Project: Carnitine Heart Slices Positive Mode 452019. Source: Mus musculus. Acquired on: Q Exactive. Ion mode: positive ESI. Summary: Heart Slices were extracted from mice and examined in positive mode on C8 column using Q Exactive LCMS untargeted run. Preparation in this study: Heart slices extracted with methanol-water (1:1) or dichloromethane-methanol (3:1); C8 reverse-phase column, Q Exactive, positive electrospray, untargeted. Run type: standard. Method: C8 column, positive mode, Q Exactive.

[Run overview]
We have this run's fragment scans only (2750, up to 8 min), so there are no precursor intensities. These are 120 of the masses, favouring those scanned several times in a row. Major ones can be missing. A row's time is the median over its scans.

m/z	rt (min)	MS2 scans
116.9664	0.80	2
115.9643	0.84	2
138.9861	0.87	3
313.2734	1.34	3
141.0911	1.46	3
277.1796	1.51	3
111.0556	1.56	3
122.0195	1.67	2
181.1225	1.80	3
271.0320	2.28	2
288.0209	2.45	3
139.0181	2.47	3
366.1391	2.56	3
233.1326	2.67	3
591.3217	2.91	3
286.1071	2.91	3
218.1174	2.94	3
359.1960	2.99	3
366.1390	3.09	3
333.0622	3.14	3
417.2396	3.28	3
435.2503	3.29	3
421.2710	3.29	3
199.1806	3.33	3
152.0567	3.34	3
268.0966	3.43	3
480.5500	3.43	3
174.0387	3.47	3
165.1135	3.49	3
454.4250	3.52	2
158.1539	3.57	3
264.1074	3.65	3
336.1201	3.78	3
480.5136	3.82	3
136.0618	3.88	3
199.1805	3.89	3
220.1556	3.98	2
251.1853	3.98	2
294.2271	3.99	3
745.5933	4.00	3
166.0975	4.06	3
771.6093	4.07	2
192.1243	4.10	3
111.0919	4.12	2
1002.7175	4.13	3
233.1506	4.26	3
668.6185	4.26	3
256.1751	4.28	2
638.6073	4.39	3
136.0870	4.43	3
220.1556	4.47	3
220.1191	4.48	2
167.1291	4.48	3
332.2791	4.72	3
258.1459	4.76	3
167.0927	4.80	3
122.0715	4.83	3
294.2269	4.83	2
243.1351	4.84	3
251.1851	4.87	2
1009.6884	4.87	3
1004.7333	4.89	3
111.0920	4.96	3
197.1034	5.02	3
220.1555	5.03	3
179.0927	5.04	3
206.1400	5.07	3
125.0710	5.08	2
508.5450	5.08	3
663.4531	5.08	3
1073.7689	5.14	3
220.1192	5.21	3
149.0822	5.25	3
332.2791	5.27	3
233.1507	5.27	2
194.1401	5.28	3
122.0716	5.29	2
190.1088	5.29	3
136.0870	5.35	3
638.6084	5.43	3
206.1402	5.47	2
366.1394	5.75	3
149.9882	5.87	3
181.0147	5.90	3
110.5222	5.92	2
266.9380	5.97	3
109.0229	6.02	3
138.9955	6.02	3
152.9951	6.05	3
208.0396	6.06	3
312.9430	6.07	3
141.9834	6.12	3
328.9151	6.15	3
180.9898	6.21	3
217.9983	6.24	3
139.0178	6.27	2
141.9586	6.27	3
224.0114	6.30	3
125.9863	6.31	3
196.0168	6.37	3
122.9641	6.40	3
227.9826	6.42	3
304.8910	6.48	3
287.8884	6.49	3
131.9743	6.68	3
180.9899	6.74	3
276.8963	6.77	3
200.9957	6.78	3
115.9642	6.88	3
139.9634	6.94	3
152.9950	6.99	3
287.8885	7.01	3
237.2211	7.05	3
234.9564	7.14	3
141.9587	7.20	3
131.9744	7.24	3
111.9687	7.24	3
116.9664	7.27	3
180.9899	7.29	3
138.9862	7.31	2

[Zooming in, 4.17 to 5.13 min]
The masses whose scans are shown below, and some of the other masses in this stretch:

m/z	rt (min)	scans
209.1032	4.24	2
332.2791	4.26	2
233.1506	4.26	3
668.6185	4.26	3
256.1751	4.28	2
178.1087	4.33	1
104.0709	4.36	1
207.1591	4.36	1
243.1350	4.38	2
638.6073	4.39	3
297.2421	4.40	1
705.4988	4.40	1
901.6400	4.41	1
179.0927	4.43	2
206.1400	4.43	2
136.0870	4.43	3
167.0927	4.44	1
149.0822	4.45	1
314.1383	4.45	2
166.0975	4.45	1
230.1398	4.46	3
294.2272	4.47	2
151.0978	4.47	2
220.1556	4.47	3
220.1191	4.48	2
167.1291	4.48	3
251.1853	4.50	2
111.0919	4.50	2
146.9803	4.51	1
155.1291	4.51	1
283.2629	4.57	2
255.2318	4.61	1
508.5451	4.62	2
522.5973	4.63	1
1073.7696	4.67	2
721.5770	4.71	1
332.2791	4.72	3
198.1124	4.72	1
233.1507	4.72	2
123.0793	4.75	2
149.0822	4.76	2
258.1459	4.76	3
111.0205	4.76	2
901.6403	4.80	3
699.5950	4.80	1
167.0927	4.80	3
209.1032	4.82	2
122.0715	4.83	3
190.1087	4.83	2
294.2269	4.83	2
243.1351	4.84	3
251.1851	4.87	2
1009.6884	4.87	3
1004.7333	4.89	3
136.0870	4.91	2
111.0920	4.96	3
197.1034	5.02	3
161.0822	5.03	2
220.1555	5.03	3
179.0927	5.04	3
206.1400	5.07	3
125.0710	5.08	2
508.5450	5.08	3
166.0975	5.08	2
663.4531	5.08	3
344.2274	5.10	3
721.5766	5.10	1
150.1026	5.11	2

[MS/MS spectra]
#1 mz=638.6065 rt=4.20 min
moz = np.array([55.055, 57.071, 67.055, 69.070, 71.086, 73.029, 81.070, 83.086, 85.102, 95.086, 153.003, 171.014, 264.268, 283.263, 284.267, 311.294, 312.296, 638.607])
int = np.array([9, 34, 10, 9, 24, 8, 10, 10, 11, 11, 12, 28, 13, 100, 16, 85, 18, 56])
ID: Composition C40H80NO4+; not identified further. Estimated probability 0.95.
Annotated peaks: 638.607 C40H80NO4+ (precursor) | 283.263 C18H35O2+ | 264.268 C18H34N+ | 95.086 C7H11+ | 85.102 C6H13+ | 83.086 C6H11+ | 81.070 C6H9+ | 73.029 C3H5O2+ | 71.086 C5H11+ | 69.070 C5H9+ | 67.055 C5H7+ | 57.071 C4H9+ | 55.055 C4H7+

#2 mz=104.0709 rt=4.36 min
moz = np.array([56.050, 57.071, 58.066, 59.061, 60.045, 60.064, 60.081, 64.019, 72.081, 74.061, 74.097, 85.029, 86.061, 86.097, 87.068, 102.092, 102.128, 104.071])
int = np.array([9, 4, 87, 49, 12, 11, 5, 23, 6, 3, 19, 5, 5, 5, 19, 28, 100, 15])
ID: Ion formula probably C4H10NO2+. Some main peaks are unassigned, so the spectrum may be mixed.

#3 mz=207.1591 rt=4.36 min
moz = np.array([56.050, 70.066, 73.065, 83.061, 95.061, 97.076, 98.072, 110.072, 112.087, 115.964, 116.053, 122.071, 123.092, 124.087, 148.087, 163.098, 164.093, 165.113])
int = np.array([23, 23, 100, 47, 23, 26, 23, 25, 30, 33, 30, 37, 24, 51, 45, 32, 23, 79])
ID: Losses from the precursor: C3H6 to 165.113, C3H9N to 148.087. Low-mass fragments fit 165.113 C8H13N4+, 163.098 C8H11N4+, 148.087 C8H10N3+, 124.087 C6H10N3+, 123.092 C7H11N2+, 122.071 C6H8N3+, 112.087 C5H10N3+, 110.072 C5H8N3+, 98.072 C4H8N3+, 97.076 C5H9N2+, 95.061 C5H7N2+, 83.061 C4H7N2+, 70.066 C4H8N+. Possible markers: 110.072 (histidine immonium), 70.066 (proline immonium).

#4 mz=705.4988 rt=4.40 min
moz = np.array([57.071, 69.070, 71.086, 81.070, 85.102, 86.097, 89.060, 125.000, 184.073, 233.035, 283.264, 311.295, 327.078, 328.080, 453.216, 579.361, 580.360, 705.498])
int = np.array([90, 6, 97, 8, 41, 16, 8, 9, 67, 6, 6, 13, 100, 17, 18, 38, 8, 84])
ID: Low-mass fragments fit 89.060 C4H9O2+, 86.097 C5H12N+, 81.070 C6H9+.

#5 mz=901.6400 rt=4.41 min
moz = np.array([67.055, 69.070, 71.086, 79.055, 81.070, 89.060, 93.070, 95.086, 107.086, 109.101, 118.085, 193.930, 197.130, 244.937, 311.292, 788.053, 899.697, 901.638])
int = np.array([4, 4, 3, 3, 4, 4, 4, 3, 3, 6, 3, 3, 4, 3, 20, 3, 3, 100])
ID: Low-mass fragments fit 109.101 C8H13+, 107.086 C8H11+, 95.086 C7H11+, 93.070 C7H9+, 89.060 C4H9O2+, 71.086 C5H11+, 69.070 C5H9+. Possible markers: 89.060 (polyethylene glycol unit).

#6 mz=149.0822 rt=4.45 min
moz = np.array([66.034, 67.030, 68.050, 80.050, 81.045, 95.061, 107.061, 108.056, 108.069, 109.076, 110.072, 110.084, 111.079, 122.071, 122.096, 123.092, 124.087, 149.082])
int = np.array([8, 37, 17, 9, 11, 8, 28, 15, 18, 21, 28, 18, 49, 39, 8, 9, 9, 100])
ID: C7H9N4+; most likely C7H8N4 as [M+H]+. No structure assigned. Estimated probability 0.75.
Annotated peaks: 149.082 C7H9N4+ (precursor) | 122.071 C6H8N3+ (HCN lost) | 110.072 C5H8N3+ (C2HN lost) | 109.076 C6H9N2+ (CN2 lost) | 108.069 C6H8N2+• | 108.056 C5H6N3+ (C2H3N lost) | 107.061 C6H7N2+ (CH2N2 lost) | 95.061 C5H7N2+ (C2H2N2 lost) | 81.045 C4H5N2+ (C3H4N2 lost) | 80.050 C5H6N+ (C2H3N3 lost) | 68.050 C4H6N+ (C3H3N3 lost) | 67.030 C3H3N2+ (C4H6N2 lost) | 66.034 C4H4N+ (C3H5N3 lost)

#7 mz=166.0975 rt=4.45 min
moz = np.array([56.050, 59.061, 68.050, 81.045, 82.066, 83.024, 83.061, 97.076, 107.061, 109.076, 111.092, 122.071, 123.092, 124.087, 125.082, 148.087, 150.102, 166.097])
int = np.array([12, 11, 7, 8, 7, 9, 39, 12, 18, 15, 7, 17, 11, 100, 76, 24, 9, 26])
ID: C8H12N3O+; most likely C8H11N3O as [M+H]+. No structure assigned. Estimated probability 0.85.
Annotated peaks: 166.097 C8H12N3O+ (precursor) | 148.087 C8H10N3+ (H2O lost) | 124.087 C6H10N3+ (C2H2O lost) | 123.092 C7H11N2+ (HNCO lost) | 122.071 C6H8N3+ (C2H4O lost) | 111.092 C6H11N2+ (C2HNO lost) | 109.076 C6H9N2+ (C2H3NO lost) | 107.061 C6H7N2+ (C2H5NO lost) | 97.076 C5H9N2+ (C3H3NO lost) | 83.061 C4H7N2+ (C4H5NO lost) | 83.024 C3H3N2O+ (C5H9N lost) | 82.066 C5H8N+ (C3H4N2O lost) | 81.045 C4H5N2+ (C4H7NO lost) | 68.050 C4H6N+ (C4H6N2O lost) | 59.061 C2H7N2+ | 56.050 C3H6N+
Possible structures for C8H11N3O [M+H]+ (probability): N-(2,5-dimethylpyrimidin-4-yl)acetamide, CC(=O)Nc1nc(C)ncc1C (in silico): 0.09 | CC(=O)Nc1cnc(C)nc1C (in silico): 0.04 | CC(=O)Nc1nc(C)cnc1C (in silico): 0.04 | other: 0.83

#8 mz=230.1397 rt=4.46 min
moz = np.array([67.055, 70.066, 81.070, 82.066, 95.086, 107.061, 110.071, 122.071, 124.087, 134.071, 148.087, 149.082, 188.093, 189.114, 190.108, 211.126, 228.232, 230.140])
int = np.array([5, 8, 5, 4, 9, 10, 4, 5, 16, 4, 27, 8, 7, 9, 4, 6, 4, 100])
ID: Ion formula probably C12H16N5+. Estimated probability 0.58.
Annotated peaks: 230.140 C12H16N5+ (precursor) | 190.108 C9H12N5+ (C3H4 lost) | 189.114 C10H13N4+ (C2H3N lost) | 188.093 C9H10N5+ (C3H6 lost) | 149.082 C7H9N4+ (C5H7N lost) | 148.087 C8H10N3+ (C4H6N2 lost) | 134.071 C7H8N3+ (C5H8N2 lost) | 124.087 C6H10N3+ | 122.071 C6H8N3+ | 110.071 C5H8N3+ | 107.061 C6H7N2+ | 95.086 C7H11+ | 82.066 C5H8N+ | 81.070 C6H9+ | 70.066 C4H8N+ | 67.055 C5H7+

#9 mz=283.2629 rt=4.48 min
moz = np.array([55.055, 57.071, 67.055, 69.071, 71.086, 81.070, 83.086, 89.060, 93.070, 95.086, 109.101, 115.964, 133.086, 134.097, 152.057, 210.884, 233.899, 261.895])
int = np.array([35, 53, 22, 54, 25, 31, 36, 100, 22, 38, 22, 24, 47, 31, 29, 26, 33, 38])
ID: Low-mass fragments fit 109.101 C8H13+, 95.086 C7H11+, 89.060 C4H9O2+, 83.086 C6H11+, 71.086 C5H11+, 67.055 C5H7+. Possible markers: 89.060 (polyethylene glycol unit).

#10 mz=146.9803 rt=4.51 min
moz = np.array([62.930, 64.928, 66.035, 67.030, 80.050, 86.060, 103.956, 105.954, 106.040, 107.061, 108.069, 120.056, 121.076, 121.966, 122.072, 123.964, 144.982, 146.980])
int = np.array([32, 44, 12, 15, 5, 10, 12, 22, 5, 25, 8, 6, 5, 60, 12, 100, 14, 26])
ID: Reads as inorganic or metal-containing ion. Estimated probability 0.80.

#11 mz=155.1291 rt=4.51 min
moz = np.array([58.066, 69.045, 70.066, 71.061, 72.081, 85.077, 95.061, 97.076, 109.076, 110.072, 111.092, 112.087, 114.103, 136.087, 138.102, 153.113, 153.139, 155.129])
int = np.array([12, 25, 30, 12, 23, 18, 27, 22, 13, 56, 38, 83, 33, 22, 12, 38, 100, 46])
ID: Composition C7H15N4+; not identified further. Estimated probability 0.99.
Annotated peaks: 155.129 C7H15N4+ (precursor) | 138.102 C7H12N3+ (NH3 lost) | 114.103 C5H12N3+ (C2H3N lost) | 112.087 C5H10N3+ (C2H5N lost) | 111.092 C6H11N2+ (CH4N2 lost) | 110.072 C5H8N3+ (C2H7N lost) | 109.076 C6H9N2+ (CH6N2 lost) | 97.076 C5H9N2+ (C2H6N2 lost) | 95.061 C5H7N2+ (C2H8N2 lost) | 85.077 C4H9N2+ (C3H6N2 lost) | 72.081 C4H10N+ (C3H5N3 lost) | 71.061 C3H7N2+ (C4H8N2 lost) | 70.066 C4H8N+ (C3H7N3 lost) | 69.045 C3H5N2+ (C4H10N2 lost) | 58.066 C3H8N+ (C4H7N3 lost)

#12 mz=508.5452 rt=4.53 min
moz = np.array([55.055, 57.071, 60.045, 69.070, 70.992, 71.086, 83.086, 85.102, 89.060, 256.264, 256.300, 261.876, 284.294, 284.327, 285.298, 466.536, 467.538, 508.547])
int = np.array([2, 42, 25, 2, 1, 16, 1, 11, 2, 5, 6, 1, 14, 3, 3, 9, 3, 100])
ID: C34H70NO+; most likely C34H69NO as [M+H]+. No structure assigned. Estimated probability 0.98. Class: Carboxylic acids and derivatives.
Annotated peaks: 508.547 C34H70NO+ (precursor) | 284.294 C18H38NO+ | 256.300 C17H38N+ | 256.264 C16H34NO+ | 85.102 C6H13+ | 71.086 C5H11+ | 69.070 C5H9+ | 60.045 C2H6NO+ | 57.071 C4H9+ | 55.055 C4H7+
Possible structures for C34H69NO [M+H]+ (probability): N,N-dihexadecylacetamide, CCCCCCCCCCCCCCCCN(CCCCCCCCCCCCCCCC)C(C)=O: 0.12 | CCCCCCCCCCCCCCCCCCN(CCCCCCCCCCCCCC)C(C)=O (in silico): 0.05 | CCCCCCCCCCCCCCCCCCCCCCCCCCCCCCCCNC(C)=O (in silico): 0.03 | other: 0.80

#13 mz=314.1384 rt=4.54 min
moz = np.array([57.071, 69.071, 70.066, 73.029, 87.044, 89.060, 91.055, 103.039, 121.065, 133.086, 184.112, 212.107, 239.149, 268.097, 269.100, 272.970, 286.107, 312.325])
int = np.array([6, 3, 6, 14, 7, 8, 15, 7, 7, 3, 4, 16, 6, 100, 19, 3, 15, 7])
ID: [M+H]+ of C18H19NO4, probably Coumarin 314, CCOC(=O)c1cc2cc3c4c(c2oc1=O)CCCN4CCC3. Estimated probability 0.79.
Annotated peaks: 286.107 C16H16NO4+ (C2H4 lost) | 268.097 C16H14NO3+ (C2H6O lost) | 212.107 C14H14NO+ | 121.065 C8H9O+ | 103.039 C4H7O3+ | 91.055 C7H7+ benzyl/tropylium | 87.044 C4H7O2+ | 73.029 C3H5O2+ | 70.066 C4H8N+ | 57.071 C4H9+
Possible structures for C18H19NO4 [M+H]+ (probability): Coumarin 314, CCOC(=O)c1cc2cc3c4c(c2oc1=O)CCCN4CCC3: 0.79 | other: 0.21

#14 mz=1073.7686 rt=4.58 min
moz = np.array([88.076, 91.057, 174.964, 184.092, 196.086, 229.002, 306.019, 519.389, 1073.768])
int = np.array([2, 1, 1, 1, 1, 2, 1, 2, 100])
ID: Reads as siloxane background ion. This scan alone may not settle the call. Estimated probability 0.93.

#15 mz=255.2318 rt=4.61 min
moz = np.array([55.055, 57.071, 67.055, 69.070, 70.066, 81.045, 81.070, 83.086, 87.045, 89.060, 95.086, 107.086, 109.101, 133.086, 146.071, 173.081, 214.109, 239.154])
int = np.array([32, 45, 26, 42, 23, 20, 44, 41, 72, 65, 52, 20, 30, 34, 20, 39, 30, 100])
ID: Low-mass fragments fit 109.101 C8H13+, 95.086 C7H11+, 87.045 C4H7O2+, 83.086 C6H11+, 81.070 C6H9+, 69.070 C5H9+.

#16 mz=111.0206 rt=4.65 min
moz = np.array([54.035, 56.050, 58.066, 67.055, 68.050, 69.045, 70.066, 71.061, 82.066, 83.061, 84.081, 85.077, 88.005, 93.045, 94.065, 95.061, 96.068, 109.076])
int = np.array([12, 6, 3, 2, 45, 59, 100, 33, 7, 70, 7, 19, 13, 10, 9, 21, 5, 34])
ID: Not annotated.

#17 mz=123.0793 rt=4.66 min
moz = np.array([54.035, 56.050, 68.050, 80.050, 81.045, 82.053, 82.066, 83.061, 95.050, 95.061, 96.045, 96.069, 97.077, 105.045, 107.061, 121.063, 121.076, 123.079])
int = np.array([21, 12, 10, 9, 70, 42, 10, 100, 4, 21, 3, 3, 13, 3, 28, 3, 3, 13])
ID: Low-mass fragments fit 107.061 C6H7N2+, 95.061 C5H7N2+, 83.061 C4H7N2+, 82.066 C5H8N+, 81.045 C4H5N2+, 80.050 C5H6N+.

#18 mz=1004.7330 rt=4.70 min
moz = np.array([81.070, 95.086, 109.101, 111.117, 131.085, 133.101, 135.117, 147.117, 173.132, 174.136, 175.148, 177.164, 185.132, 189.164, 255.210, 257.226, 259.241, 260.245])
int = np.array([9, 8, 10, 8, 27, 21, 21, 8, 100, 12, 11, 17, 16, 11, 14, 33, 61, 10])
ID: Ion formula probably C65H98NO7+. Estimated probability 0.54.
Annotated peaks: 259.241 C19H31+ | 257.226 C19H29+ | 255.210 C19H27+ | 189.164 C14H21+ | 185.132 C14H17+ | 177.164 C13H21+ | 175.148 C13H19+ | 173.132 C13H17+ | 147.117 C11H15+ | 135.117 C10H15+ | 133.101 C10H13+ | 131.085 C10H11+ | 111.117 C8H15+ | 109.101 C8H13+ | 95.086 C7H11+ | 81.070 C6H9+

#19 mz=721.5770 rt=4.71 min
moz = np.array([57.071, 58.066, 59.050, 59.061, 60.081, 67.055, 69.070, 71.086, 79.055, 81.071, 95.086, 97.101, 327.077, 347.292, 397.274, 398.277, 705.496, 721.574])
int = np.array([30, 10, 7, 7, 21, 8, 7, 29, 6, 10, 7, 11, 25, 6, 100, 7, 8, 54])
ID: Ion formula probably C47H77O5+. Estimated probability 0.63.
Annotated peaks: 721.574 C47H77O5+ (precursor) | 397.274 C26H37O3+ | 97.101 C7H13+ | 95.086 C7H11+ | 81.071 C6H9+ | 79.055 C6H7+ | 71.086 C5H11+ | 69.070 C5H9+ | 67.055 C5H7+ | 59.050 C3H7O+ | 57.071 C4H9+

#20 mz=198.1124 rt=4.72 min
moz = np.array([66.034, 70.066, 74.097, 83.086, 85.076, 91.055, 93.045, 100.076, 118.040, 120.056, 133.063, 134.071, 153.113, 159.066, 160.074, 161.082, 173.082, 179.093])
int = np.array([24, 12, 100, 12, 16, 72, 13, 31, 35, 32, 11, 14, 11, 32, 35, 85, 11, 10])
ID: Ion formula probably C10H16NO3+.

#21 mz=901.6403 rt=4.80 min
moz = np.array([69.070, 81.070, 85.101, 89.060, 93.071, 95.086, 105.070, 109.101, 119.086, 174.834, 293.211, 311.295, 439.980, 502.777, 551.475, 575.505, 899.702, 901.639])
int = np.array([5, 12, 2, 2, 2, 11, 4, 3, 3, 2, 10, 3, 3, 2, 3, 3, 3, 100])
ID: Low-mass fragments fit 119.086 C9H11+, 109.101 C8H13+, 105.070 C8H9+, 95.086 C7H11+, 89.060 C4H9O2+, 85.101 C6H13+, 81.070 C6H9+. Possible markers: 89.060 (polyethylene glycol unit).

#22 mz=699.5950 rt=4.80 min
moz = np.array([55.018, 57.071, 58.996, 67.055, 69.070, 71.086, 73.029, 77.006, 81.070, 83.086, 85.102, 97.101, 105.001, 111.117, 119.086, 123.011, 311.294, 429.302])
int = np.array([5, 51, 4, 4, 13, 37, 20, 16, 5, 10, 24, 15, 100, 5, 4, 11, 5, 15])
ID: C42H83O5S+; most likely C42H82O5S as [M+H]+. No structure assigned. Estimated probability 0.87. Class: Carboxylic acids and derivatives.
Annotated peaks: 123.011 C3H7O3S+ | 119.086 C9H11+ | 111.117 C8H15+ | 105.001 C3H5O2S+ | 97.101 C7H13+ | 85.102 C6H13+ | 83.086 C6H11+ | 81.070 C6H9+ | 77.006 C2H5OS+ | 73.029 C3H5O2+ | 71.086 C5H11+ | 69.070 C5H9+ | 67.055 C5H7+ | 58.996 C2H3S+ | 57.071 C4H9+ | 55.018 C3H3O+

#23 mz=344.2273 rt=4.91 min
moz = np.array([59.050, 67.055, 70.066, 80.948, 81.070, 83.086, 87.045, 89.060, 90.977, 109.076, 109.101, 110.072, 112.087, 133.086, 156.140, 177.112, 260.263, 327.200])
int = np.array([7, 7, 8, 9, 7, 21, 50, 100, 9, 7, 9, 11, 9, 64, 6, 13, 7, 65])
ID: [M+NH4]+ of C14H30O8, probably heptaethylene glycol, OCCOCCOCCOCCOCCOCCOCCO. Estimated probability 0.72. Class: Organooxygen compounds.
Annotated peaks: 177.112 C8H17O4+ | 133.086 C6H13O3+ | 109.101 C8H13+ | 89.060 C4H9O2+ | 87.045 C4H7O2+ | 83.086 C6H11+ | 81.070 C6H9+ | 67.055 C5H7+ | 59.050 C3H7O+
Possible structures for C14H30O8 [M+NH4]+ (probability): heptaethylene glycol, OCCOCCOCCOCCOCCOCCOCCO: 0.72 | other: 0.28

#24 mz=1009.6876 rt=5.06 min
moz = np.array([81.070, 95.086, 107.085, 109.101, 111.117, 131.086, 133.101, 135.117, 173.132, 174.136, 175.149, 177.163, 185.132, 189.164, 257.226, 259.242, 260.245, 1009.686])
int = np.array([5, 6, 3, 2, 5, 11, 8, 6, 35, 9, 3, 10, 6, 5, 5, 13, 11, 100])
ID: Low-mass fragments fit 173.132 C13H17+, 135.117 C10H15+, 133.101 C10H13+, 131.086 C10H11+, 111.117 C8H15+, 109.101 C8H13+, 107.085 C8H11+, 95.086 C7H11+, 81.070 C6H9+.

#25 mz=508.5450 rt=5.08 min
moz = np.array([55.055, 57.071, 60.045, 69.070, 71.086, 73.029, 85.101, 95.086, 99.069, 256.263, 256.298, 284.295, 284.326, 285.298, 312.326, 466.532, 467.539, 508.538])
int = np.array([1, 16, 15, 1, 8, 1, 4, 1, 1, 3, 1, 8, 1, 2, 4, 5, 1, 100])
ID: Low-mass fragments fit 85.101 C6H13+, 69.070 C5H9+.

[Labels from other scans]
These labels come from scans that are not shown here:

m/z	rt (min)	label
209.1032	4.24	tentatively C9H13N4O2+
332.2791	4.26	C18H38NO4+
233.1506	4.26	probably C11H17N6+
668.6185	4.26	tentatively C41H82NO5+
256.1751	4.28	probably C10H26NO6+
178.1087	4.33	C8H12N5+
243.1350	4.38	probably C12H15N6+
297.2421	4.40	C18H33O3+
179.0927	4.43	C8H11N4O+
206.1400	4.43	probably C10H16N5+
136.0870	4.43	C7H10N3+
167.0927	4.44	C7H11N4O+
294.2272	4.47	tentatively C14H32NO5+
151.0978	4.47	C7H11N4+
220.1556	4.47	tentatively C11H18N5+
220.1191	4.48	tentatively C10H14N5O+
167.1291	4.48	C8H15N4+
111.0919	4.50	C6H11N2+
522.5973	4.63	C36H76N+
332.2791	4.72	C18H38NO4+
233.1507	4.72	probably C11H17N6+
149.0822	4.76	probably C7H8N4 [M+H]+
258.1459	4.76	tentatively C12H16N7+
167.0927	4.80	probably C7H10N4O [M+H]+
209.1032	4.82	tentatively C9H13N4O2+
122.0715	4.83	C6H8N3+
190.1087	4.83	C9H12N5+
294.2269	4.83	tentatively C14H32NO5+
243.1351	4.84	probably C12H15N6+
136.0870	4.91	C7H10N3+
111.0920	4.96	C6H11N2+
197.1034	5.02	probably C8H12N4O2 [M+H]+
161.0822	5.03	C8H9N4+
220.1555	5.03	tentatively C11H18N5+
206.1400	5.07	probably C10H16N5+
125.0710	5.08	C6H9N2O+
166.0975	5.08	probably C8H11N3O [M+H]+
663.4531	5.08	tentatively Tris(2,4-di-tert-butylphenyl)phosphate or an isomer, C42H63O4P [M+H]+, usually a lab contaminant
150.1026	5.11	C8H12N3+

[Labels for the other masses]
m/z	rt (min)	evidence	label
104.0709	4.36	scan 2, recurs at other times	tentatively C4H10NO2+ (the spectrum may be mixed) (perhaps background, or a peak's tail)
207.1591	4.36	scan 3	unlabelled
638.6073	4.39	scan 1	C40H80NO4+
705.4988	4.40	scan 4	unlabelled
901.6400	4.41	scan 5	unlabelled
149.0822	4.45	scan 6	probably C7H8N4 [M+H]+
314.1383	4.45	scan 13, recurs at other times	likely Coumarin 314, C18H19NO4 [M+H]+, usually a lab contaminant (perhaps background, or a peak's tail)
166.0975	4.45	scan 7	probably C8H11N3O [M+H]+
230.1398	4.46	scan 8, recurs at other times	tentatively C12H16N5+ (perhaps background, or a peak's tail)
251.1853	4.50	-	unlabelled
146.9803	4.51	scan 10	probably an inorganic or metal-containing ion
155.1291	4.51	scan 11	C7H15N4+
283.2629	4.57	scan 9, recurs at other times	unlabelled (perhaps background, or a peak's tail)
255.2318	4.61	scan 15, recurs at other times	unlabelled (perhaps background, or a peak's tail)
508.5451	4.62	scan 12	probably C34H69NO [M+H]+
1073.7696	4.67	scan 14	probably a siloxane background ion
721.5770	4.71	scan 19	tentatively C47H77O5+
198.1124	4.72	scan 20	tentatively C10H16NO3+
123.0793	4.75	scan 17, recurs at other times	unlabelled (perhaps background, or a peak's tail)
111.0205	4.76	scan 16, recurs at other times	unlabelled (perhaps background, or a peak's tail)
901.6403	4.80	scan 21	unlabelled
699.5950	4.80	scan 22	probably C42H82O5S [M+H]+
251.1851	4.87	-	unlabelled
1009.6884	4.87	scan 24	unlabelled
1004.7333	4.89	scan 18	tentatively C65H98NO7+
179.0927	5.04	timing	probably [M+H-H2O]+ of the molecule that gives 197.1034 (C8H12N4O2)
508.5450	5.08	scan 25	unlabelled
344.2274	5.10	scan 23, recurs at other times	likely heptaethylene glycol, C14H30O8 [M+NH4]+, usually a lab contaminant (perhaps background, or a peak's tail)
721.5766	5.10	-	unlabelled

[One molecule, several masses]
- At 5.02 min, 2 masses probably come from one molecule, C8H12N4O2: 197.1034 [M+H]+ and 179.0927 [M+H-H2O]+.